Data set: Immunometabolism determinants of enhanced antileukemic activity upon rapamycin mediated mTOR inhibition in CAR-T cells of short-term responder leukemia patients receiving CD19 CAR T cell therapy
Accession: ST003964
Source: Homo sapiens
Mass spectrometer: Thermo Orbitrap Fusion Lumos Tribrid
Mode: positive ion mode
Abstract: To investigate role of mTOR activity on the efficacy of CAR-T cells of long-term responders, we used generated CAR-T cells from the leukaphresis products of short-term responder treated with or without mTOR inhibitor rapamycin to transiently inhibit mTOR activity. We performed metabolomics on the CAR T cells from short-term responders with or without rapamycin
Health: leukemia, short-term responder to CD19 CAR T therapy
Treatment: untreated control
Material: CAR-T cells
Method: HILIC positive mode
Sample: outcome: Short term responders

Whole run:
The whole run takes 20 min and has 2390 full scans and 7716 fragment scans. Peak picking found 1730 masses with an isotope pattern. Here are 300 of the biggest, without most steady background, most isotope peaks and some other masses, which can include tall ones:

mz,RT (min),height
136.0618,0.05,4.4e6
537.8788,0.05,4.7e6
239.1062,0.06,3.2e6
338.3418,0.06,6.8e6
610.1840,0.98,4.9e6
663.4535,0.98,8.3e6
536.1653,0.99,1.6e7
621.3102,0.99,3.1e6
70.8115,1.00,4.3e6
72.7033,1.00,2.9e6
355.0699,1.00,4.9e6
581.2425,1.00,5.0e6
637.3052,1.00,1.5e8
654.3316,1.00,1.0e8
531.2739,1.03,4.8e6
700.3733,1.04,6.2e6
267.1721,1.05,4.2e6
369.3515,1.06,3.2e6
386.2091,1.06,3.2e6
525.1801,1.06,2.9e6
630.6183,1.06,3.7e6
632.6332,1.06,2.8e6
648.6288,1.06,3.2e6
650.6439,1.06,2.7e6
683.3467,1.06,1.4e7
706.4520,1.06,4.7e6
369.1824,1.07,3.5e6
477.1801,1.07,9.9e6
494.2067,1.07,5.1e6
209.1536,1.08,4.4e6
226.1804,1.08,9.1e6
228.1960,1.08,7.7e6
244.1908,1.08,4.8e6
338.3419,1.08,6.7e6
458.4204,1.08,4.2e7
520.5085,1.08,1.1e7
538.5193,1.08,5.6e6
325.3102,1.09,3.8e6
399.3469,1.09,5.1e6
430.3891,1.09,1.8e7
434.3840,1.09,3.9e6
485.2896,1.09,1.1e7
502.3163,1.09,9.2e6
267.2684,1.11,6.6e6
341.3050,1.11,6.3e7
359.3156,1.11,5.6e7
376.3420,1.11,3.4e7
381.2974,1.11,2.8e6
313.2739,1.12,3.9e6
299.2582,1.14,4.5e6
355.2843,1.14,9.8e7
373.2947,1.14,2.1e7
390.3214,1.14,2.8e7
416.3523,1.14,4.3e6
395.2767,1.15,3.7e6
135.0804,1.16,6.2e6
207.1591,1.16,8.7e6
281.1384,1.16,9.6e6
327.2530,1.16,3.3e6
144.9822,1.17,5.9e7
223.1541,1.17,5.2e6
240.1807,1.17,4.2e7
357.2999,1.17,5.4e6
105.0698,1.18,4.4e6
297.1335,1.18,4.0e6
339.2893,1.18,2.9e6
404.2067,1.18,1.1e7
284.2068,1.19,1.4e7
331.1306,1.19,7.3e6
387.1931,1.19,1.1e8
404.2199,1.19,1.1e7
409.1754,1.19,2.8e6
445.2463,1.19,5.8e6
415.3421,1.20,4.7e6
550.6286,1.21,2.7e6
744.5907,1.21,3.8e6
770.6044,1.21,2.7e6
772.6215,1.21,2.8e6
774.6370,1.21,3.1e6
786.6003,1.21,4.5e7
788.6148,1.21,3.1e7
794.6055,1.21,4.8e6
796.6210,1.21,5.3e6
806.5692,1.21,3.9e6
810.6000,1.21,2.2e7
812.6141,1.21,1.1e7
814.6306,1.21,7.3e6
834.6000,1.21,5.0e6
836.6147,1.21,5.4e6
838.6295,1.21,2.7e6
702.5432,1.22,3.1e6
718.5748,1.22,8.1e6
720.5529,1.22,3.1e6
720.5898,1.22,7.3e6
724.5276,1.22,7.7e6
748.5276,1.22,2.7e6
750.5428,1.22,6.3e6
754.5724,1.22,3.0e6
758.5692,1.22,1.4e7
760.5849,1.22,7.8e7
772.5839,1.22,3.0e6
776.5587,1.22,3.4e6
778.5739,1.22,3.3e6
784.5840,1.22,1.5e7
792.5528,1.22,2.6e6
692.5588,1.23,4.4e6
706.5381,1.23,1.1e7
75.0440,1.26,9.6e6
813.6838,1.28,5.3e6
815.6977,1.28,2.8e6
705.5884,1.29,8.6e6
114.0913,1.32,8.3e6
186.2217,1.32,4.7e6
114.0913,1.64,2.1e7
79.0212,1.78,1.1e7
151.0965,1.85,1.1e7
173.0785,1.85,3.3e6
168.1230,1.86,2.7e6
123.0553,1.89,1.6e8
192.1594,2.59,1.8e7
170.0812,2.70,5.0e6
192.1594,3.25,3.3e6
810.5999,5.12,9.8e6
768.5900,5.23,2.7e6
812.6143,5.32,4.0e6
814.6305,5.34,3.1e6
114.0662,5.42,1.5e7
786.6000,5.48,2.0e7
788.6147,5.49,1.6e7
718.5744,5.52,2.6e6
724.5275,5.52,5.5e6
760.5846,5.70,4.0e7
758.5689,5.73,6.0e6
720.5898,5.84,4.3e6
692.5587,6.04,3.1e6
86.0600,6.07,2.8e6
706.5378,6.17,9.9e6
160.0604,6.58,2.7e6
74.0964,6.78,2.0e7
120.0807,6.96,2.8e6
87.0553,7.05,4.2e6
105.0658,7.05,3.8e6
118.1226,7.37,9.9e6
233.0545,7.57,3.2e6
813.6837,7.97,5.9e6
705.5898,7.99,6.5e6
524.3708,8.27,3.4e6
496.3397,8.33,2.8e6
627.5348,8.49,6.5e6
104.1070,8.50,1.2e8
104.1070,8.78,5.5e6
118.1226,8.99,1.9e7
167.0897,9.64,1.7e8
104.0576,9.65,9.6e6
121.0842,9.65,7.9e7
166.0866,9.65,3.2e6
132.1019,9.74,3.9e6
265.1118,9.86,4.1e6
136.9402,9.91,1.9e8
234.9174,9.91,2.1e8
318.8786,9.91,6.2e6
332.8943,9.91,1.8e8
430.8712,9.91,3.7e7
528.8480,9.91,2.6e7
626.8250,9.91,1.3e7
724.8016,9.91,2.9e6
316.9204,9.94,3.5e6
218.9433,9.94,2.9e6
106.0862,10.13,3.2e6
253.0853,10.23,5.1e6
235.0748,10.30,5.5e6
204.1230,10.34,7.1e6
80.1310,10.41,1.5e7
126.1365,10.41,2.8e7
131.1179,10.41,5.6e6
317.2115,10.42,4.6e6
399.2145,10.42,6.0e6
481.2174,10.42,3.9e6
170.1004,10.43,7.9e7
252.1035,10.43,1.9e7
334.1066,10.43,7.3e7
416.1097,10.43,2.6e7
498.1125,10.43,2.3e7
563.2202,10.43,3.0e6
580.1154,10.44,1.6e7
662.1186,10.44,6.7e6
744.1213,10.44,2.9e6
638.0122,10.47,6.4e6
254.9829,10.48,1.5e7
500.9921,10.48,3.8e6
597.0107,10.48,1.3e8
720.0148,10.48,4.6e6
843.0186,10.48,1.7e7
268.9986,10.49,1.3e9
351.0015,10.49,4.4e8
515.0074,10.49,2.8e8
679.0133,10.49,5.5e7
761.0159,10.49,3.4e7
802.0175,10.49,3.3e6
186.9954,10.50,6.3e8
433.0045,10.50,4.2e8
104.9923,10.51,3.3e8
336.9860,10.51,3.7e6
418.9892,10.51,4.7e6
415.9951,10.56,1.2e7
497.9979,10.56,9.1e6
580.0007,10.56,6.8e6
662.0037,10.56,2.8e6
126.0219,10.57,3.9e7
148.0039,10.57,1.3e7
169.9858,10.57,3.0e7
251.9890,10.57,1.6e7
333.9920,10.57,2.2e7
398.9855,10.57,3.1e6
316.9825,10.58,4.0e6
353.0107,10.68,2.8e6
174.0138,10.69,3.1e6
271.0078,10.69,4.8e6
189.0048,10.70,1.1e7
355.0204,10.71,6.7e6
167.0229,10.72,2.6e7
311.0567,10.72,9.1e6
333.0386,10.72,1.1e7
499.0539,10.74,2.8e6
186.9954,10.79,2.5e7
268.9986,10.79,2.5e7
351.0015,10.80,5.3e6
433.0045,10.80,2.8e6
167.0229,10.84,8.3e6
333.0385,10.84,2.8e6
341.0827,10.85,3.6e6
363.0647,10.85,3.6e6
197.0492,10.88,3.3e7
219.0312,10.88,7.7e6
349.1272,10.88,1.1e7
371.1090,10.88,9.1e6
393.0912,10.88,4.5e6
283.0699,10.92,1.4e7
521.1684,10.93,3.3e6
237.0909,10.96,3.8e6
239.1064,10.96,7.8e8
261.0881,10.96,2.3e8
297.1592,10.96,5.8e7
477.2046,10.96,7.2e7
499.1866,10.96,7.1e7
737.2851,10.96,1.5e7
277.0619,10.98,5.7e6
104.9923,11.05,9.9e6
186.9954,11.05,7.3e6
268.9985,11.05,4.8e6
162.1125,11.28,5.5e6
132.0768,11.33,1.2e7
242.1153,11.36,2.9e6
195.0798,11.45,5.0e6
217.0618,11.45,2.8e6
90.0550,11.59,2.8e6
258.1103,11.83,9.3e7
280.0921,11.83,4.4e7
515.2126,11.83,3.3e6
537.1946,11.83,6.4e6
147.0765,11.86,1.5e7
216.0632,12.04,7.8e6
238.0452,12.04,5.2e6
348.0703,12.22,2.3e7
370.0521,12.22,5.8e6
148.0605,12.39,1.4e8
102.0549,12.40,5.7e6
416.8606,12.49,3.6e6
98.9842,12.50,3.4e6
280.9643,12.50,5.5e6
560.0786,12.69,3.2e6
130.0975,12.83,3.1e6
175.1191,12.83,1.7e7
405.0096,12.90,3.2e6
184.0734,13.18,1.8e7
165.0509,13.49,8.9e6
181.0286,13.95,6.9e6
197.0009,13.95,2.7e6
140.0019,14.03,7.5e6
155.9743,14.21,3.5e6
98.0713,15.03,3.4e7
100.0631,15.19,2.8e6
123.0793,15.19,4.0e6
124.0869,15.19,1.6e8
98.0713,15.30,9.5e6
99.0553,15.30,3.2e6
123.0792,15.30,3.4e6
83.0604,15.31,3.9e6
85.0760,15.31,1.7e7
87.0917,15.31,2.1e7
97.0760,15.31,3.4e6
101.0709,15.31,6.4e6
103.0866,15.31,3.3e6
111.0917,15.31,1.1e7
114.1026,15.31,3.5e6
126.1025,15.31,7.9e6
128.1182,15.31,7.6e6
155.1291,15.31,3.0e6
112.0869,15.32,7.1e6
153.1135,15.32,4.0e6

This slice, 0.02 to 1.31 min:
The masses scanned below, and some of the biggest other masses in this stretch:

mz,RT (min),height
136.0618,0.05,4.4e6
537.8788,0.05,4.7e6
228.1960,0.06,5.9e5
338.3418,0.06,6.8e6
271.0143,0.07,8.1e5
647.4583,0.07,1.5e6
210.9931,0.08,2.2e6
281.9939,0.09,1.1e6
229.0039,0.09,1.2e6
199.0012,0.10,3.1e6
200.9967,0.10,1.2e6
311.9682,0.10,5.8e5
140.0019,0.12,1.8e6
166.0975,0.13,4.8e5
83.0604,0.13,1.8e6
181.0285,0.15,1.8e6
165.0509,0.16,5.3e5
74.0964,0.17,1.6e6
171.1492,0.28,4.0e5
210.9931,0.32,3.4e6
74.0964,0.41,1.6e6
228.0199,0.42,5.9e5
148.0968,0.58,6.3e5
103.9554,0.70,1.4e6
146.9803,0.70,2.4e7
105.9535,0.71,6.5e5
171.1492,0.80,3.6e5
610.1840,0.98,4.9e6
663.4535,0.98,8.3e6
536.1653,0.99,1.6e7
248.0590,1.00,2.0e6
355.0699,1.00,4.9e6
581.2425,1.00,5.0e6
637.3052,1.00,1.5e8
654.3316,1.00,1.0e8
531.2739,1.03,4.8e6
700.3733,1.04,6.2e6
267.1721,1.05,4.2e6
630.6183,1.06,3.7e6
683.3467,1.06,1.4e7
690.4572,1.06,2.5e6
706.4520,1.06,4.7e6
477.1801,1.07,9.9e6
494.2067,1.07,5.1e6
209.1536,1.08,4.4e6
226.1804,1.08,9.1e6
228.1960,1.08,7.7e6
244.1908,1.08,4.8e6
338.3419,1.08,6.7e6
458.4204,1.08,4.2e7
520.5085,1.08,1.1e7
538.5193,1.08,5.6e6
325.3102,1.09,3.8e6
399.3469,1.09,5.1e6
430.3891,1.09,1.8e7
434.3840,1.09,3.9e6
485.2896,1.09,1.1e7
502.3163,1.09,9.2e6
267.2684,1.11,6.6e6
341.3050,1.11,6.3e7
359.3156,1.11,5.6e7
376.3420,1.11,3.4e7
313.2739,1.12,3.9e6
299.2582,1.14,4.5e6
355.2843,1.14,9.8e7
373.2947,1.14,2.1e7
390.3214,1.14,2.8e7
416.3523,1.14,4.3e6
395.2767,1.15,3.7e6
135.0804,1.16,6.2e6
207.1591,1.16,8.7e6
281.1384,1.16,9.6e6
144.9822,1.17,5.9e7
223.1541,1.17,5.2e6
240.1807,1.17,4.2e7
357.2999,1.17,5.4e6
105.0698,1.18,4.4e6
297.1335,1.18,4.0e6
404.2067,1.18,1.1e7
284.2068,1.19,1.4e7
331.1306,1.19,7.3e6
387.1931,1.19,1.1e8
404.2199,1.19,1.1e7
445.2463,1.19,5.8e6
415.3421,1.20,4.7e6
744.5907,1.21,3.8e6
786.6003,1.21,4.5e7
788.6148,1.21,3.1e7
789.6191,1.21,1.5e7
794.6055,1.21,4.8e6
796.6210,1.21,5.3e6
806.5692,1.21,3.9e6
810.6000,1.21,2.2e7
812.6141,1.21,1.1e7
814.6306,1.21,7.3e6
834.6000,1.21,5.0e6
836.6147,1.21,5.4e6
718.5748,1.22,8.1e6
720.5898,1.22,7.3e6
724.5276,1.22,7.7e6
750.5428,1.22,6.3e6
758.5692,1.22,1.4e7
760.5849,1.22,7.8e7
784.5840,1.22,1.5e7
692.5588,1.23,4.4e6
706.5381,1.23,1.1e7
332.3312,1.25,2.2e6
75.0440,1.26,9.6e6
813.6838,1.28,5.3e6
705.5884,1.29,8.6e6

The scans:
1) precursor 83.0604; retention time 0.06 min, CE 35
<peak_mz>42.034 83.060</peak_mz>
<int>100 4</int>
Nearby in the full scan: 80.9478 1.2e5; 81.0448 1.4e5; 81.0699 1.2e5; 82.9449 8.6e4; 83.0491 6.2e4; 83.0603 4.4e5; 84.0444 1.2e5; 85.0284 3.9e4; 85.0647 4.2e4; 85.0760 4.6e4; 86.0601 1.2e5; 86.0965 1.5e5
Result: Ion formula C4H7N2+; adduct and structure open. May be an in-source fragment. (p = 0.98).
Assigned peaks: 83.060: C4H7N2+ (precursor) | 42.034: C2H4N+ loss of C2H3N

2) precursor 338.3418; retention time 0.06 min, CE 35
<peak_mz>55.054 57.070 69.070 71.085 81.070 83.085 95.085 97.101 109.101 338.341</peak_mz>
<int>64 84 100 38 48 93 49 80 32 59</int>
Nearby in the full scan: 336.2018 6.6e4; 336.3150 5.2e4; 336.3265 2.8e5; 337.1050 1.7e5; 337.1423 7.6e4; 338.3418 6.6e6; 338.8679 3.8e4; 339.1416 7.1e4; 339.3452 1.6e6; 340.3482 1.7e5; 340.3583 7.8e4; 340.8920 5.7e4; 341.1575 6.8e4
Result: Likely formula C22H43NO ([M+H]+, ion C22H44NO+). (p = 0.93). Class: Fatty Acyls.
Assigned peaks: 338.341: C22H44NO+ (precursor) | 109.101: C8H13+ | 97.101: C7H13+ | 95.085: C7H11+ | 83.085: C6H11+ | 81.070: C6H9+ | 71.085: C5H11+ | 69.070: C5H9+ | 57.070: C4H9+ | 55.054: C4H7+

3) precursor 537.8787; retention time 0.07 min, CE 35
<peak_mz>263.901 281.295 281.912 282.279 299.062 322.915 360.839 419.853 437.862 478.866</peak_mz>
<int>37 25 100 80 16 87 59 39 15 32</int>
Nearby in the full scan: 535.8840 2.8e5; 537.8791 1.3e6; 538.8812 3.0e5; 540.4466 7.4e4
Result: Reads as inorganic or metal-containing ion. (p = 0.80)

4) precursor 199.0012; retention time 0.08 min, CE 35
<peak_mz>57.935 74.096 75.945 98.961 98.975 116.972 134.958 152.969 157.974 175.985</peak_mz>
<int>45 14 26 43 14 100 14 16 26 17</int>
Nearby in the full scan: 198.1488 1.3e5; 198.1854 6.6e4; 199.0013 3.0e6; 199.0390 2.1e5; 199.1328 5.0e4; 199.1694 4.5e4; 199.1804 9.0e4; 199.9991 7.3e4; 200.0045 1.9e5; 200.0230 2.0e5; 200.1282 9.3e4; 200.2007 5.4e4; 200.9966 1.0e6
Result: Reads as inorganic or metal-containing ion. (p = 0.80)

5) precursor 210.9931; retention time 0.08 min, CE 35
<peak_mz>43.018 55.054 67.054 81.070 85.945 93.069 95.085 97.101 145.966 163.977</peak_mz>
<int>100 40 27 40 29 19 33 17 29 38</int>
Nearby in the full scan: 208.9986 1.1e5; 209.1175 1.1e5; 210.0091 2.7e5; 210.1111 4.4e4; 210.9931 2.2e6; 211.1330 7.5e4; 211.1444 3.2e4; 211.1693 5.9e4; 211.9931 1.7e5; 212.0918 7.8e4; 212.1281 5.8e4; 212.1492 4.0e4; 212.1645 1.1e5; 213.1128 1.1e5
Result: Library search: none. Formula: undetermined.

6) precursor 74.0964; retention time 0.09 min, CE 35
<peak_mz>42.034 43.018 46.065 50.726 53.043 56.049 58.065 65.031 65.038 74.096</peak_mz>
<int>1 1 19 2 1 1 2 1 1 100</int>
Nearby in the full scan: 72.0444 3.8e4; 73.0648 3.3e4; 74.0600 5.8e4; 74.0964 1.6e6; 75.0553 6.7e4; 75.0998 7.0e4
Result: Ion formula C4H12N+; adduct and structure open. May be an in-source fragment. (p = 1.00).
Assigned peaks: 74.096: C4H12N+ (precursor) | 58.065: C3H8N+ loss of CH4 | 46.065: C2H8N+ loss of C2H4

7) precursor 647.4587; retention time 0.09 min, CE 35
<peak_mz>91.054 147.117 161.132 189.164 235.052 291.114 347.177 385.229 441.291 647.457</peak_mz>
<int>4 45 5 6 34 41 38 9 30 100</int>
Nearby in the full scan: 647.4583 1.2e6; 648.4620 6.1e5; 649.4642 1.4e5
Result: Tentatively Irgafos 168, CC(C)(C)c1ccc(OP(Oc2ccc(C(C)(C)C)cc2C(C)(C)C)Oc2ccc(C(C)(C)C)cc2C(C)(C)C)c(C(C)(C)C)c1 or a related isomer (C42H63O3P, [M+H]+). (p = 0.59). Class: Benzene and substituted derivatives.
Assigned peaks: 647.457: C42H64O3P+ (precursor) | 347.177: C20H28O3P+ | 291.114: C16H20O3P+ | 235.052: C12H12O3P+ | 189.164: C14H21+ | 161.132: C12H17+ | 147.117: C11H15+ | 91.054: C7H7+
Structure candidates for C42H63O3P [M+H]+, most likely first: Irgafos 168, CC(C)(C)c1ccc(OP(Oc2ccc(C(C)(C)C)cc2C(C)(C)C)Oc2ccc(C(C)(C)C)cc2C(C)(C)C)c(C(C)(C)C)c1 (0.29) | tris(3,5-ditert-butylphenyl) phosphite, CC(C)(C)c1cc(OP(Oc2cc(C(C)(C)C)cc(C(C)(C)C)c2)Oc2cc(C(C)(C)C)cc(C(C)(C)C)c2)cc(C(C)(C)C)c1 (0.03) | tris(2,5-ditert-butylphenyl) phosphite, CC(C)(C)c1ccc(C(C)(C)C)c(OP(Oc2cc(C(C)(C)C)ccc2C(C)(C)C)Oc2cc(C(C)(C)C)ccc2C(C)(C)C)c1 (0.03) | none of these (0.65)

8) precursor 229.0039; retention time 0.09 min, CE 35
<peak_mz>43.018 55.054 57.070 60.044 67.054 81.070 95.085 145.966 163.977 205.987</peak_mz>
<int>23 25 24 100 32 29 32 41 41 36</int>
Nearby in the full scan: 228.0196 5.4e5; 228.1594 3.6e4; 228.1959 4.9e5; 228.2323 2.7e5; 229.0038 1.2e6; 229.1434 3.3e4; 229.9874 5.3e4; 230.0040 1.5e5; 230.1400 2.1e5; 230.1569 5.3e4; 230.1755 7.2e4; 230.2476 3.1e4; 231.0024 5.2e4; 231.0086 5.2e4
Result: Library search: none. Formula: undetermined.

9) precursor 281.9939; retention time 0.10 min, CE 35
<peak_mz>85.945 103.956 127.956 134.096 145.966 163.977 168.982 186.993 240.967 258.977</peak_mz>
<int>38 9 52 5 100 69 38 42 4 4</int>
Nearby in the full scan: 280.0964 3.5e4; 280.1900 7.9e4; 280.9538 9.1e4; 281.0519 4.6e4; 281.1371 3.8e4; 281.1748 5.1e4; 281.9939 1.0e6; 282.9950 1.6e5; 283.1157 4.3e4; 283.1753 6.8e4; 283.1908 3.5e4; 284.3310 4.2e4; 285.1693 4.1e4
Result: Reads as inorganic or metal-containing ion. (p = 0.80)

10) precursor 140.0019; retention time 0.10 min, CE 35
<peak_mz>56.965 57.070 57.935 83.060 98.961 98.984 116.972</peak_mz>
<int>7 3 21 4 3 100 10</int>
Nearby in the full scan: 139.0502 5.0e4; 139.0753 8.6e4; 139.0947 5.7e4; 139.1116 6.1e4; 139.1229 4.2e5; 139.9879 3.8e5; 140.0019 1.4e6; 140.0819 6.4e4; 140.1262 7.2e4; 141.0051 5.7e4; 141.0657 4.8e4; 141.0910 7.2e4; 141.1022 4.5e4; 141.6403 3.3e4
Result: Reads as inorganic or metal-containing ion. (p = 0.80)

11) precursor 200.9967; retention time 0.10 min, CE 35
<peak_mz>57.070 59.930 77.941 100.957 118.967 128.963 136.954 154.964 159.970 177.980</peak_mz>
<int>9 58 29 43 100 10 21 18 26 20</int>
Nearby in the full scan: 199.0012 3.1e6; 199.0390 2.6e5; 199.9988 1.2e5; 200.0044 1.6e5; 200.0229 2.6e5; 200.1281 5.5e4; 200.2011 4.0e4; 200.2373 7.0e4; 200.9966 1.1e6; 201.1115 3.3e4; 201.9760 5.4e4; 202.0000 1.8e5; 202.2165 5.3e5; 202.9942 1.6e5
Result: Reads as inorganic or metal-containing ion. (p = 0.80)

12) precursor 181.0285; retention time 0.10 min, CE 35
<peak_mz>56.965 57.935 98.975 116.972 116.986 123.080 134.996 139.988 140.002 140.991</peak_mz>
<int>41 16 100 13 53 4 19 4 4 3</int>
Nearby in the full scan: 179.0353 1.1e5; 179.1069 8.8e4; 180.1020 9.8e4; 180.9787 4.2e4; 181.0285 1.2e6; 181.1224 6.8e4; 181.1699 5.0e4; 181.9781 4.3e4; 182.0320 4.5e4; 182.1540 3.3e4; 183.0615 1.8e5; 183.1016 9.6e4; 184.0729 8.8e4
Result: Reads as inorganic or metal-containing ion. (p = 0.80)

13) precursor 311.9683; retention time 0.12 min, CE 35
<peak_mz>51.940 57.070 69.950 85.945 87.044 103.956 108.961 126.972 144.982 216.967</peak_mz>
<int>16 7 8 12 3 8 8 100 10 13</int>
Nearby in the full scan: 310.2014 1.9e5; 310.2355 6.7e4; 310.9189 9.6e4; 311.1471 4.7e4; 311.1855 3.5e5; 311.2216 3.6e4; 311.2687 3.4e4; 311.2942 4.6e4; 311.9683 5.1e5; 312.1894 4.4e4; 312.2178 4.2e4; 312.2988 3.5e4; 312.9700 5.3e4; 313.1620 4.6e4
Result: Reads as inorganic or metal-containing ion. (p = 0.80)

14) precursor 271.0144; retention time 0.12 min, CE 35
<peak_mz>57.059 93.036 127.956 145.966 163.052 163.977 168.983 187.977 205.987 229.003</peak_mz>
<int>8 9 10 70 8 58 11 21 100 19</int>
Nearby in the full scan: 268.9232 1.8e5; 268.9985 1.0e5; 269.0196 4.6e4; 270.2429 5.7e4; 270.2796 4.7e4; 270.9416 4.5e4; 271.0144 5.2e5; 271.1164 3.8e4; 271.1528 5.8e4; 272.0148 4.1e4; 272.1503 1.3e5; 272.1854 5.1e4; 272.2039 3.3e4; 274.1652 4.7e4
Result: Reads as inorganic or metal-containing ion. (p = 0.80)

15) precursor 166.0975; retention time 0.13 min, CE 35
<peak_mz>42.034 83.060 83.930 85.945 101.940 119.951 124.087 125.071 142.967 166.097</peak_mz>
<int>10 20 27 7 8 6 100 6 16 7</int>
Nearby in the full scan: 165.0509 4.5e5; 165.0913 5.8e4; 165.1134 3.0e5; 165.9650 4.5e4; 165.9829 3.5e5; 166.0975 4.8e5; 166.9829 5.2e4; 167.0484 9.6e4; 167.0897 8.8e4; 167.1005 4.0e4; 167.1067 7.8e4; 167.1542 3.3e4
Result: Ion formula probably C8H12N3O+. The call may need more than this one scan. (p = 0.84) The spectrum may be mixed.
Assigned peaks: 166.097: C8H12N3O+ (precursor) | 125.071: C6H9N2O+ loss of C2H3N | 124.087: C6H10N3+ loss of C2H2O | 83.060: C4H7N2+ loss of C4H5NO | 42.034: C2H4N+

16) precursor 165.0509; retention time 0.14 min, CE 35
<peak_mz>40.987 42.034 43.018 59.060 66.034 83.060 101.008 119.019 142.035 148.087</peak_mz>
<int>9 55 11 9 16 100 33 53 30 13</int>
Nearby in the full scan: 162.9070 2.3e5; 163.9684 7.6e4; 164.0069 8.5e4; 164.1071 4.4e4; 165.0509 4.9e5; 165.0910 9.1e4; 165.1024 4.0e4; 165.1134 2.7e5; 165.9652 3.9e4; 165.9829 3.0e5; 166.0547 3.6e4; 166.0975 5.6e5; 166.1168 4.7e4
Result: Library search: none. Formula: undetermined. Fragments with one fitting formula: 59.060 C2H7N2+, 43.018 C2H3O+.

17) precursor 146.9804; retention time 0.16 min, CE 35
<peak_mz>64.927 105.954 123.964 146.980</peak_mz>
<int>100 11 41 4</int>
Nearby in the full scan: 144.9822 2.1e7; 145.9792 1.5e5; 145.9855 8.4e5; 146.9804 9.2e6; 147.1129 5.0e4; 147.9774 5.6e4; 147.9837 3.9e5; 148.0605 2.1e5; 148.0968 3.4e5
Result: Reads as inorganic or metal-containing ion. (p = 0.80)

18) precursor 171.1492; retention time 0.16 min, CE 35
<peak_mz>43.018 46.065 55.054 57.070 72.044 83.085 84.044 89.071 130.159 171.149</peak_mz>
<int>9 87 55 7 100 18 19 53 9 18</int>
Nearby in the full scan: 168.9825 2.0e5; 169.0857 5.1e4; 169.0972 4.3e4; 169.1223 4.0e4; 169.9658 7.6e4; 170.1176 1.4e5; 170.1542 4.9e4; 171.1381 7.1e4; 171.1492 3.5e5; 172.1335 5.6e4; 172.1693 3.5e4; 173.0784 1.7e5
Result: [M+H]+ of C9H18N2O; best candidate, uncertain: 3-Cyclohexyl-1,1-dimethylurea, CN(C)C(=O)NC1CCCCC1. (p = 0.50).
Assigned peaks: 171.149: C9H19N2O+ (precursor) | 89.071: C3H9N2O+ loss of C6H10 | 84.044: C4H6NO+ loss of C5H13N | 83.085: C6H11+ loss of C3H8N2O | 72.044: C3H6NO+ loss of C6H13N | 57.070: C4H9+ | 55.054: C4H7+ | 46.065: C2H8N+ | 43.018: C2H3O+
Structure candidates for C9H18N2O [M+H]+, most likely first: 3-Cyclohexyl-1,1-dimethylurea, CN(C)C(=O)NC1CCCCC1 (0.50) | none of these (0.50)

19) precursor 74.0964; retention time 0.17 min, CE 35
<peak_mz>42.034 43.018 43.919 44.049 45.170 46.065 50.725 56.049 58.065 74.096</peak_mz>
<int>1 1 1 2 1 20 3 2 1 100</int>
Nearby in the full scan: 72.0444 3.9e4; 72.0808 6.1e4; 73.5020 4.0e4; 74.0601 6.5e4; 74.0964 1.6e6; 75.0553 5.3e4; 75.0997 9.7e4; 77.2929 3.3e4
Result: Ion formula C4H12N+; adduct and structure open. May be an in-source fragment. (p = 1.00).
Assigned peaks: 74.096: C4H12N+ (precursor) | 58.065: C3H8N+ loss of CH4 | 46.065: C2H8N+ loss of C2H4 | 44.049: C2H6N+ loss of C2H6

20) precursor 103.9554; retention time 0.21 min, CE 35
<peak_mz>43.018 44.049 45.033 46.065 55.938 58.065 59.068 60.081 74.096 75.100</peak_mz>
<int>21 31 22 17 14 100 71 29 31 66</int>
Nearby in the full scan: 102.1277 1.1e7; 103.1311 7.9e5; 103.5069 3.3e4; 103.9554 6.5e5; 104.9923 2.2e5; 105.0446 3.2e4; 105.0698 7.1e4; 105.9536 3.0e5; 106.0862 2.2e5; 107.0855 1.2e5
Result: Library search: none. Formula: undetermined.

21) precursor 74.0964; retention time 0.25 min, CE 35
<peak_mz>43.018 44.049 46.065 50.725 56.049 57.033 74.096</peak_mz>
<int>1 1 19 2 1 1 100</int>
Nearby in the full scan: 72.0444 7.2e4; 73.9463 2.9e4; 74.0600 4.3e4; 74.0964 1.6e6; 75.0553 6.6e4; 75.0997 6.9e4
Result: Ion formula C4H12N+; adduct and structure open. May be an in-source fragment. (p = 1.00).
Assigned peaks: 74.096: C4H12N+ (precursor) | 46.065: C2H8N+ loss of C2H4 | 44.049: C2H6N+ loss of C2H6

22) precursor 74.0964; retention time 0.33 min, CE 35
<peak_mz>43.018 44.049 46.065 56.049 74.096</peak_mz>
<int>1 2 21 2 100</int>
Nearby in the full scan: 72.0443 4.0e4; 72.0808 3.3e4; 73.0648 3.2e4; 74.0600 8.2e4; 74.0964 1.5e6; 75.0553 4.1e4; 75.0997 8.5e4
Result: Ion formula C4H12N+; adduct and structure open. May be an in-source fragment. (p = 1.00).
Assigned peaks: 74.096: C4H12N+ (precursor) | 46.065: C2H8N+ loss of C2H4 | 44.049: C2H6N+ loss of C2H6

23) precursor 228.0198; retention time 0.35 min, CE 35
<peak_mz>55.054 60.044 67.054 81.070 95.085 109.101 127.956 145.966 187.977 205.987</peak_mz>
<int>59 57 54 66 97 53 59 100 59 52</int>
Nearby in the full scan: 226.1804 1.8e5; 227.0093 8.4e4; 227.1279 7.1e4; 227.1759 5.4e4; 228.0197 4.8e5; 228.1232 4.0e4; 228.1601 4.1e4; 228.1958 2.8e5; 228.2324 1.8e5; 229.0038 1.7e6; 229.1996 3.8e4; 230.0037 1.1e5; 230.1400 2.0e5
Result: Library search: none. Formula: undetermined. The spectrum may be mixed.

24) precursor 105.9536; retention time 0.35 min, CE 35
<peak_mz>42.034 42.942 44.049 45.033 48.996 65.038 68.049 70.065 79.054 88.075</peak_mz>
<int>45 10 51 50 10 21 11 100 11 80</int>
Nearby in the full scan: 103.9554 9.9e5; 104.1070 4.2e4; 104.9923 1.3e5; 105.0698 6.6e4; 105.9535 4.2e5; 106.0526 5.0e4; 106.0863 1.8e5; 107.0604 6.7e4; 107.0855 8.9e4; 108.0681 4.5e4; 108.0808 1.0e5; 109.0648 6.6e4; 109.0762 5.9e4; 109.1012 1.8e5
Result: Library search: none. Formula: undetermined.

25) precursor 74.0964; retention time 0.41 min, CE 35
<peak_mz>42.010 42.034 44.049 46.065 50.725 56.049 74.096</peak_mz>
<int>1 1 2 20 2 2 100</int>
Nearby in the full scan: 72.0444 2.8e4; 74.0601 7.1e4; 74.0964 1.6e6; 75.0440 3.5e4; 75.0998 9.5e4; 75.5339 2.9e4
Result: Ion formula C4H12N+; adduct and structure open. May be an in-source fragment. (p = 1.00).
Assigned peaks: 74.096: C4H12N+ (precursor) | 46.065: C2H8N+ loss of C2H4 | 44.049: C2H6N+ loss of C2H6

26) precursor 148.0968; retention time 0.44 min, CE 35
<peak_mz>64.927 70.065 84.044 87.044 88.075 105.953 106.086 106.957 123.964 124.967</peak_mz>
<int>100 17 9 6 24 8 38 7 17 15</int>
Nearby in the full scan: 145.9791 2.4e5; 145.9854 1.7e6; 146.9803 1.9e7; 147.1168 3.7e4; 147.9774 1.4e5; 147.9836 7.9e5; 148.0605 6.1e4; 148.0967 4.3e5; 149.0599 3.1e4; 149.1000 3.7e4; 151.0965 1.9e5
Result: Ion formula C6H14NO3+; adduct and structure open. Some main peaks are unassigned, so the spectrum may be mixed. The spectrum may be mixed.

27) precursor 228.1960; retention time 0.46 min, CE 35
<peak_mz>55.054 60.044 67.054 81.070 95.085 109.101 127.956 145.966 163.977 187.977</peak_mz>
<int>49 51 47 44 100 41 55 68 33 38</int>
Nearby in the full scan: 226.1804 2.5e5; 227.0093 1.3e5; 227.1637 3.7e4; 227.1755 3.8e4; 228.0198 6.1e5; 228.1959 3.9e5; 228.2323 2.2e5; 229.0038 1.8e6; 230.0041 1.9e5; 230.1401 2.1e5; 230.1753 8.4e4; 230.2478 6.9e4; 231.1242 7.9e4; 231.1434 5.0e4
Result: Ion formula probably C13H26NO2+. (p = 0.80) The spectrum may be mixed.
Assigned peaks: 109.101: C8H13+ | 95.085: C7H11+ | 81.070: C6H9+ | 67.054: C5H7+ | 60.044: C2H6NO+ | 55.054: C4H7+

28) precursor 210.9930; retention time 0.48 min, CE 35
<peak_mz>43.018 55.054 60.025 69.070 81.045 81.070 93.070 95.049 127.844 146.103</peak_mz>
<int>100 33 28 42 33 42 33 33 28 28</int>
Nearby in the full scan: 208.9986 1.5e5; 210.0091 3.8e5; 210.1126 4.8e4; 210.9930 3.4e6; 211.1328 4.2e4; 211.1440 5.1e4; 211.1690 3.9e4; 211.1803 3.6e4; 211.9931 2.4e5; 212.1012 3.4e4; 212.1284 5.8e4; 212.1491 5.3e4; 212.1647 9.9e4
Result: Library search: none. Formula: undetermined.

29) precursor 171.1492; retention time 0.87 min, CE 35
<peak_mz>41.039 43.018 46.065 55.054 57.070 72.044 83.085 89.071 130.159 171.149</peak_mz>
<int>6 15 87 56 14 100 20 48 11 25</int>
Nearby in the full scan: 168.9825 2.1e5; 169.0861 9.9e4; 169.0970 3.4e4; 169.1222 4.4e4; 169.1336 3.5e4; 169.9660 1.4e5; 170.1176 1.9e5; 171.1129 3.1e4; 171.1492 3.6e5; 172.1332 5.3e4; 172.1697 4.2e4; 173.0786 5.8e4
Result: [M+H]+ of C9H18N2O; best candidate, uncertain: 3-Cyclohexyl-1,1-dimethylurea, CN(C)C(=O)NC1CCCCC1. (p = 0.50).
Assigned peaks: 171.149: C9H19N2O+ (precursor) | 89.071: C3H9N2O+ loss of C6H10 | 83.085: C6H11+ loss of C3H8N2O | 72.044: C3H6NO+ loss of C6H13N | 57.070: C4H9+ | 55.054: C4H7+ | 46.065: C2H8N+ | 43.018: C2H3O+ | 41.039: C3H5+
Structure candidates for C9H18N2O [M+H]+, most likely first: 3-Cyclohexyl-1,1-dimethylurea, CN(C)C(=O)NC1CCCCC1 (0.50) | none of these (0.50)

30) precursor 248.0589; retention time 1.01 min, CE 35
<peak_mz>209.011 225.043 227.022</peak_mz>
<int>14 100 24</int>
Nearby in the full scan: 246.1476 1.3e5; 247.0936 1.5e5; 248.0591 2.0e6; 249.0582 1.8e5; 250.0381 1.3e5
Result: Reads as siloxane background ion. (p = 0.95)

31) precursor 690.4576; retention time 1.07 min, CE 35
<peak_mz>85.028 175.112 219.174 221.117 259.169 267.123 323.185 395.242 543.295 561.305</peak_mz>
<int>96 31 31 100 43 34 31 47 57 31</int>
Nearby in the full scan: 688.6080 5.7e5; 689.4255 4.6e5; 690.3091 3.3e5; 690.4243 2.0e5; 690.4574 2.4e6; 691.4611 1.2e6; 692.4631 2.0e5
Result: Likely formula C39H60O9 ([M+NH4]+, ion C39H64NO9+). (p = 0.73).
Assigned peaks: 561.305: C31H45O9+ | 395.242: C22H35O6+ | 323.185: C18H27O5+ | 267.123: C14H19O5+ | 259.169: C17H23O2+ | 221.117: C13H17O3+ | 219.174: C15H23O+ | 175.112: C12H15O+ | 85.028: C4H5O2+

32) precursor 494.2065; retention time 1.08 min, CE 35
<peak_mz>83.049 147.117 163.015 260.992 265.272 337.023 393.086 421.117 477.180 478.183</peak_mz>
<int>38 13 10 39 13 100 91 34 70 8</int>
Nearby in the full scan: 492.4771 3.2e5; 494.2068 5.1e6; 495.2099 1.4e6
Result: Ion formula probably C21H38NO8P2+. This ion alone may not settle the call. (p = 0.73).
Assigned peaks: 477.180: C21H35O8P2+ loss of NH3 | 421.117: C17H27O8P2+ loss of C4H11N | 393.086: C15H23O8P2+ | 337.023: C11H15O8P2+ | 260.992: C5H11O8P2+ | 163.015: C5H8O4P+ | 147.117: C11H15+ | 83.049: C5H7O+

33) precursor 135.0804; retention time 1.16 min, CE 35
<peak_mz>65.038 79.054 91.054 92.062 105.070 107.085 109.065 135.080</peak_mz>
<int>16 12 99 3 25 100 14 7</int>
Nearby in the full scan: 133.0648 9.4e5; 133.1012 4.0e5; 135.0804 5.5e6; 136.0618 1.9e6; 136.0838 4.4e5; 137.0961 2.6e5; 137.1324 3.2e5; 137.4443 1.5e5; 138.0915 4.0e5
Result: Ion formula C9H11O+; adduct and structure open. (p = 1.00).
Assigned peaks: 135.080: C9H11O+ (precursor) | 109.065: C7H9O+ loss of C2H2 | 107.085: C8H11+ loss of CO | 105.070: C8H9+ loss of CH2O | 91.054: C7H7+ loss of C2H4O | 79.054: C6H7+ loss of C3H4O | 65.038: C5H5+ loss of C4H6O

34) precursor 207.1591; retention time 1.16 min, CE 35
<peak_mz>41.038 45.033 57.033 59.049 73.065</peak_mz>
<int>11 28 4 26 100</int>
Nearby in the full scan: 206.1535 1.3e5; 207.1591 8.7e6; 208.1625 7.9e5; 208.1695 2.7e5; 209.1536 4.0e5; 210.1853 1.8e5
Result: Likely formula C10H22O4 ([M+H]+, ion C10H23O4+). (p = 0.96). Class: Organooxygen compounds.
Assigned peaks: 73.065: C4H9O+ | 59.049: C3H7O+ | 57.033: C3H5O+ | 45.033: C2H5O+ | 41.038: C3H5+
Structure candidates for C10H22O4 [M+H]+, most likely first: COCC(C)OCC(C)OCC(C)O (0.44) | 2-[2-(2-methoxypropoxy)propoxy]propan-1-ol, COC(C)COC(C)COC(C)CO (0.04) | none of these (0.52)

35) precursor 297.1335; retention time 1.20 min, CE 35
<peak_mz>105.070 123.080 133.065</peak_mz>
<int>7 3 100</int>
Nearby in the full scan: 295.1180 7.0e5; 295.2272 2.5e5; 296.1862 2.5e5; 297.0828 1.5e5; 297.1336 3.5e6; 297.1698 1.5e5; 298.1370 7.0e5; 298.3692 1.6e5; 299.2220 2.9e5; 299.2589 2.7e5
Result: Likely formula C15H20O6 ([M+H]+, ion C15H21O6+). (p = 0.92).
Assigned peaks: 133.065: C9H9O+ | 105.070: C8H9+

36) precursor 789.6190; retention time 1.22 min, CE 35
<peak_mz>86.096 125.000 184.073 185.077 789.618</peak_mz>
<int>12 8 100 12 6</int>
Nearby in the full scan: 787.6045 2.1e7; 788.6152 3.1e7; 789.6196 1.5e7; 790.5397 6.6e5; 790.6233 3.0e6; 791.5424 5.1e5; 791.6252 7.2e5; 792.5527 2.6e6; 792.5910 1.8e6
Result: Lipid PC 36:1 (C44H86NO8P, [M+H]+); chains and positions are not fixed. The selected precursor is its M+1 isotope peak. (p = 0.90)

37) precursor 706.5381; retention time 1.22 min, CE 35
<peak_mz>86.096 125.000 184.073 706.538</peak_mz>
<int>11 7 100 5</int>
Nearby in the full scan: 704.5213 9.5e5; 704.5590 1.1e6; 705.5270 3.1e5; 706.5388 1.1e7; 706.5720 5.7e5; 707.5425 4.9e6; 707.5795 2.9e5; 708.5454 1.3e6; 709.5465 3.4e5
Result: Likely formula C38H76NO8P ([M+H]+, ion C38H77NO8P+). (p = 0.97).
Assigned peaks: 706.538: C38H77NO8P+ (precursor) | 184.073: C5H15NO4P+ | 125.000: C2H6O4P+ | 86.096: C5H12N+

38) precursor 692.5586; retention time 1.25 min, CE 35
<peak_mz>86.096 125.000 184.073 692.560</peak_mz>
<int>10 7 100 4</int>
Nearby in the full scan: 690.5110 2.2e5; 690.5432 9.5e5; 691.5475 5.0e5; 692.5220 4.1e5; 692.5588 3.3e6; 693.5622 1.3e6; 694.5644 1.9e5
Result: ether phosphatidylcholine; PC O-30:0; C38H78NO7P; [M+H]+.
Assigned peaks: 692.560: C38H79NO7P+ (precursor) | 184.073: C5H15NO4P+ | 125.000: C2H6O4P+ | 86.096: C5H12N+

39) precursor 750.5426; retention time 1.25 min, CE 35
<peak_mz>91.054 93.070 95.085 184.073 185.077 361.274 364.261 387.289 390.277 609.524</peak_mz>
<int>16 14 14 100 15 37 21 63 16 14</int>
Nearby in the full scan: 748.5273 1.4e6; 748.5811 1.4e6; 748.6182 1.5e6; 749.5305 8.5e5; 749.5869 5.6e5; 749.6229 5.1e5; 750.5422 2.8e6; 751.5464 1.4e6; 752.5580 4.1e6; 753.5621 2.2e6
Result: Ion formula C43H77NO7P+; adduct and structure open. (p = 1.00).
Assigned peaks: 609.524: C41H69O3+ | 390.277: C20H41NO4P+ | 387.289: C25H39O3+ | 364.261: C18H39NO4P+ | 361.274: C23H37O3+ | 184.073: C5H15NO4P+ | 95.085: C7H11+ | 93.070: C7H9+ | 91.054: C7H7+

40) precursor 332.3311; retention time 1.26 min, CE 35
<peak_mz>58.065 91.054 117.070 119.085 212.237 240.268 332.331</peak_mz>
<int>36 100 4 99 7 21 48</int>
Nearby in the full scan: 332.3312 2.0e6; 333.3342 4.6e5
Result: Ion formula probably C23H42N+. (p = 0.79).
Assigned peaks: 332.331: C23H42N+ (precursor) | 240.268: C16H34N+ loss of C7H8 | 212.237: C14H30N+ | 119.085: C9H11+ | 91.054: C7H7+ | 58.065: C3H8N+

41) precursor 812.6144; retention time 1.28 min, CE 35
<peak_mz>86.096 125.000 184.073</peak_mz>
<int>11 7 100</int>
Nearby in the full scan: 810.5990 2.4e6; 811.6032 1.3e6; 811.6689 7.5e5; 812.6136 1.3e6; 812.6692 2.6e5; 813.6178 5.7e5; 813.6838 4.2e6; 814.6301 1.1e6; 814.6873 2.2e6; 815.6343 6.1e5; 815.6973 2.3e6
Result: PC 38:3, C46H86NO8P, [M+H]+; phosphatidylcholine by its class-specific fragments. Only the total of carbons and double bonds is known.
Assigned peaks: 184.073: C5H15NO4P+ | 125.000: C2H6O4P+ | 86.096: C5H12N+

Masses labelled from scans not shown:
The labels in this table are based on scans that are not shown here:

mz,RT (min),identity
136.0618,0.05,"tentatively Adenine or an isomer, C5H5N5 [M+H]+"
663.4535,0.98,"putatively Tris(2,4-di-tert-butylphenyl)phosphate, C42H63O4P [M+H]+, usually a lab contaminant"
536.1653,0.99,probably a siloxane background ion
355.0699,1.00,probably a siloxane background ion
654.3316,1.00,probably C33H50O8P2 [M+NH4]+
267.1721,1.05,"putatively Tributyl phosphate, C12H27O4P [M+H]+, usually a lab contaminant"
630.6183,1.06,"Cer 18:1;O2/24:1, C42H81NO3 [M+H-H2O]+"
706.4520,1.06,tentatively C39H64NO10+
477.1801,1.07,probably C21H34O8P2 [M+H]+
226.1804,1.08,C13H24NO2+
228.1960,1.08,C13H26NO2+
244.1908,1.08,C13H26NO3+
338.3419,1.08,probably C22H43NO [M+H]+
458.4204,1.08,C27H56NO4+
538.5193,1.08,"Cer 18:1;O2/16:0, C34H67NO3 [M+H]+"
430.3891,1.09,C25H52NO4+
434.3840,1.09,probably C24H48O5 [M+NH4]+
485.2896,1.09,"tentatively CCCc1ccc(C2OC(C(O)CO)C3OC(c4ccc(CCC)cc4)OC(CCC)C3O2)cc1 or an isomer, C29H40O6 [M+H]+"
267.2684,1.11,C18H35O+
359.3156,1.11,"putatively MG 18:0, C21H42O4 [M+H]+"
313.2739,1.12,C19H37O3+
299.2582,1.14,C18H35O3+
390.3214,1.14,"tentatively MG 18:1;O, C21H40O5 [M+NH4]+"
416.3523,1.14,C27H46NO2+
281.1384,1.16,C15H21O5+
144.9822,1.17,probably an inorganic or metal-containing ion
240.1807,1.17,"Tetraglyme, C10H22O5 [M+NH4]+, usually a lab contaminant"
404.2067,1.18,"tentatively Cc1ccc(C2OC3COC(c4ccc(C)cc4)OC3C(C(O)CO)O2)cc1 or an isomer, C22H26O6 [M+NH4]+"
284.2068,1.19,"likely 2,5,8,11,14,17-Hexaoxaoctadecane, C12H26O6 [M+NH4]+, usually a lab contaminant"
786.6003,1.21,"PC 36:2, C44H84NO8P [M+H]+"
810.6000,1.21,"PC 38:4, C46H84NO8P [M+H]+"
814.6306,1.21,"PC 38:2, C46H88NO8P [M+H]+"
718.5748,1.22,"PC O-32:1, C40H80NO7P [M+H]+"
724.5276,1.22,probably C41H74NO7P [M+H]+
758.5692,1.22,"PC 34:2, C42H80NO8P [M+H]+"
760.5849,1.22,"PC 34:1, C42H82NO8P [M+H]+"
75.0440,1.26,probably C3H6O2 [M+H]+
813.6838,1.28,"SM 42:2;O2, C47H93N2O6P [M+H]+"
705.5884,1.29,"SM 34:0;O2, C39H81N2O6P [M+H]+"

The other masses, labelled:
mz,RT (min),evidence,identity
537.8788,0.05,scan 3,probably an inorganic or metal-containing ion
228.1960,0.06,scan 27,tentatively C13H26NO2+ (the spectrum may be mixed)
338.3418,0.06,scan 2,probably C22H43NO [M+H]+
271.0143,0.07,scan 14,probably an inorganic or metal-containing ion
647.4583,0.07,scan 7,"tentatively Irgafos 168 or an isomer, C42H63O3P [M+H]+, usually a lab contaminant"
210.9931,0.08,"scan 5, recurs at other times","unknown (perhaps background, or a peak's tail)"
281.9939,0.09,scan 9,probably an inorganic or metal-containing ion
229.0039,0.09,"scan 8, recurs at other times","unknown (perhaps background, or a peak's tail)"
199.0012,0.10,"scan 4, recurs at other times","probably an inorganic or metal-containing ion (perhaps background, or a peak's tail)"
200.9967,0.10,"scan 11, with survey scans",probably an isotope peak of 199.0012
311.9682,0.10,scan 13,probably an inorganic or metal-containing ion
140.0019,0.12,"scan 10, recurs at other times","probably an inorganic or metal-containing ion (perhaps background, or a peak's tail)"
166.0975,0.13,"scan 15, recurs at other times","tentatively C8H12N3O+ (the spectrum may be mixed) (perhaps background, or a peak's tail)"
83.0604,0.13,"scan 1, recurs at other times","probably C4H7N2+ (perhaps background, or a peak's tail)"
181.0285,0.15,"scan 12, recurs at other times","probably an inorganic or metal-containing ion (perhaps background, or a peak's tail)"
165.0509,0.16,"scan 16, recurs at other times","unknown (perhaps background, or a peak's tail)"
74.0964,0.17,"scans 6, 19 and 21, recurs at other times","C4H12N+ (perhaps background, or a peak's tail)"
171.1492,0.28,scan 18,"tentatively 3-Cyclohexyl-1,1-dimethylurea, C9H18N2O [M+H]+"
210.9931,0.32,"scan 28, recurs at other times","unknown (perhaps background, or a peak's tail)"
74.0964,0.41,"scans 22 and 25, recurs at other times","C4H12N+ (perhaps background, or a peak's tail)"
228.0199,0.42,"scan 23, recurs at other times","unknown (perhaps background, or a peak's tail)"
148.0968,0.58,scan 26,probably C6H14NO3+ (the spectrum may be mixed)
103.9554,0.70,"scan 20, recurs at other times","unknown (perhaps background, or a peak's tail)"
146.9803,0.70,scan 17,probably an inorganic or metal-containing ion
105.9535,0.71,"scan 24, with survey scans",probably an isotope peak of 103.9554
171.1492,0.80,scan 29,"tentatively 3-Cyclohexyl-1,1-dimethylurea, C9H18N2O [M+H]+"
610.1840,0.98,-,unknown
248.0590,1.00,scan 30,probably a siloxane background ion
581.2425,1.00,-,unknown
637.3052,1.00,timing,probably [M+H]+ of the molecule that gives 654.3316 (C33H50O8P2)
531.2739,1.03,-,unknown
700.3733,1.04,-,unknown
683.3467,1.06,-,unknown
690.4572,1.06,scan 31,probably C39H60O9 [M+NH4]+
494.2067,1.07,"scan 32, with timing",probably [M+NH4]+ of the molecule that gives 477.1801 (C21H34O8P2)
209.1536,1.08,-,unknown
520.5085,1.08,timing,probably [M+H-H2O]+ of the molecule that gives 538.5193 (Cer 18:1;O2/16:0)
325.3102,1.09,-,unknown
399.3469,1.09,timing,probably [M+H-H2O]+ of the molecule that gives 434.3840 (C24H48O5)
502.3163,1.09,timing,probably [M+NH4]+ of the molecule that gives 485.2896 (C29H40O6)
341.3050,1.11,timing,probably [M+H-H2O]+ of the molecule that gives 359.3156 (putatively MG 18:0)
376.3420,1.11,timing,probably [M+NH4]+ of the molecule that gives 359.3156 (putatively MG 18:0)
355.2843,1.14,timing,probably [M+H-H2O]+ of the molecule that gives 390.3214 (tentatively MG 18:1;O)
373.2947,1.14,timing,probably [M+H]+ of the molecule that gives 390.3214 (tentatively MG 18:1;O)
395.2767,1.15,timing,probably [M+Na]+ of the molecule that gives 390.3214 (tentatively MG 18:1;O)
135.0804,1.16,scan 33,C9H11O+
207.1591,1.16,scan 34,probably C10H22O4 [M+H]+
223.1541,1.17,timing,"probably [M+H]+ of the molecule that gives 240.1807 (Tetraglyme), usually a lab contaminant"
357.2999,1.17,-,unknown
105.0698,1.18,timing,probably an in-source fragment of the molecule that gives 135.0804 (C9H11O+)
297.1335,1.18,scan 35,probably C15H20O6 [M+H]+
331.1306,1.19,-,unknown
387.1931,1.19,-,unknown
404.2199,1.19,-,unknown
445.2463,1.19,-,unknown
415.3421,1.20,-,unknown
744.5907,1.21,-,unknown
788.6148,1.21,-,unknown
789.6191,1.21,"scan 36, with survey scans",probably an isotope peak of 788.6148
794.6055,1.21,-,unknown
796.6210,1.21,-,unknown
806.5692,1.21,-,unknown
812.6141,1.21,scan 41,"PC 38:3, C46H86NO8P [M+H]+"
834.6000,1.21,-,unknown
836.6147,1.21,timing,probably [M+Na]+ of the molecule that gives 814.6306 (PC 38:2)
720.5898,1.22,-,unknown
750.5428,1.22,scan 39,C43H77NO7P+
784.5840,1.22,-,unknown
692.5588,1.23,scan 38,"PC O-30:0, C38H78NO7P [M+H]+"
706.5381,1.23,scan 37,probably C38H76NO8P [M+H]+
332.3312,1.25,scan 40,tentatively C23H42N+

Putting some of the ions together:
- At 1.00 min, 2 masses probably come from one molecule, C33H50O8P2: 654.3316 [M+NH4]+ and 637.3052 [M+H]+.
- At 1.07 min, 2 masses probably come from one molecule, C21H34O8P2: 477.1801 [M+H]+ and 494.2067 [M+NH4]+.
- At 1.08 min, 2 masses probably come from one molecule, Cer 18:1;O2/16:0 (C34H67NO3): 538.5193 [M+H]+ and 520.5085 [M+H-H2O]+.
- At 1.09 min, 2 masses probably come from one molecule, tentatively CCCc1ccc(C2OC(C(O)CO)C3OC(c4ccc(CCC)cc4)OC(CCC)C3O2)cc1 or an isomer (C29H40O6): 485.2896 [M+H]+ and 502.3163 [M+NH4]+.
- At 1.09 min, 2 masses probably come from one molecule, C24H48O5: 434.3840 [M+NH4]+ and 399.3469 [M+H-H2O]+.
- At 1.11 min, 3 masses probably come from one molecule, putatively MG 18:0 (C21H42O4): 359.3156 [M+H]+, 376.3420 [M+NH4]+ and 341.3050 [M+H-H2O]+.
- At 1.14 min, 4 masses probably come from one molecule, tentatively MG 18:1;O (C21H40O5): 390.3214 [M+NH4]+, 373.2947 [M+H]+, 395.2767 [M+Na]+ and 355.2843 [M+H-H2O]+.
- At 1.17 min, 2 masses probably come from one molecule, Tetraglyme (C10H22O5), usually a lab contaminant: 240.1807 [M+NH4]+ and 223.1541 [M+H]+.
- At 1.21 min, 2 masses probably come from one molecule, PC 38:2 (C46H88NO8P): 814.6306 [M+H]+ and 836.6147 [M+Na]+.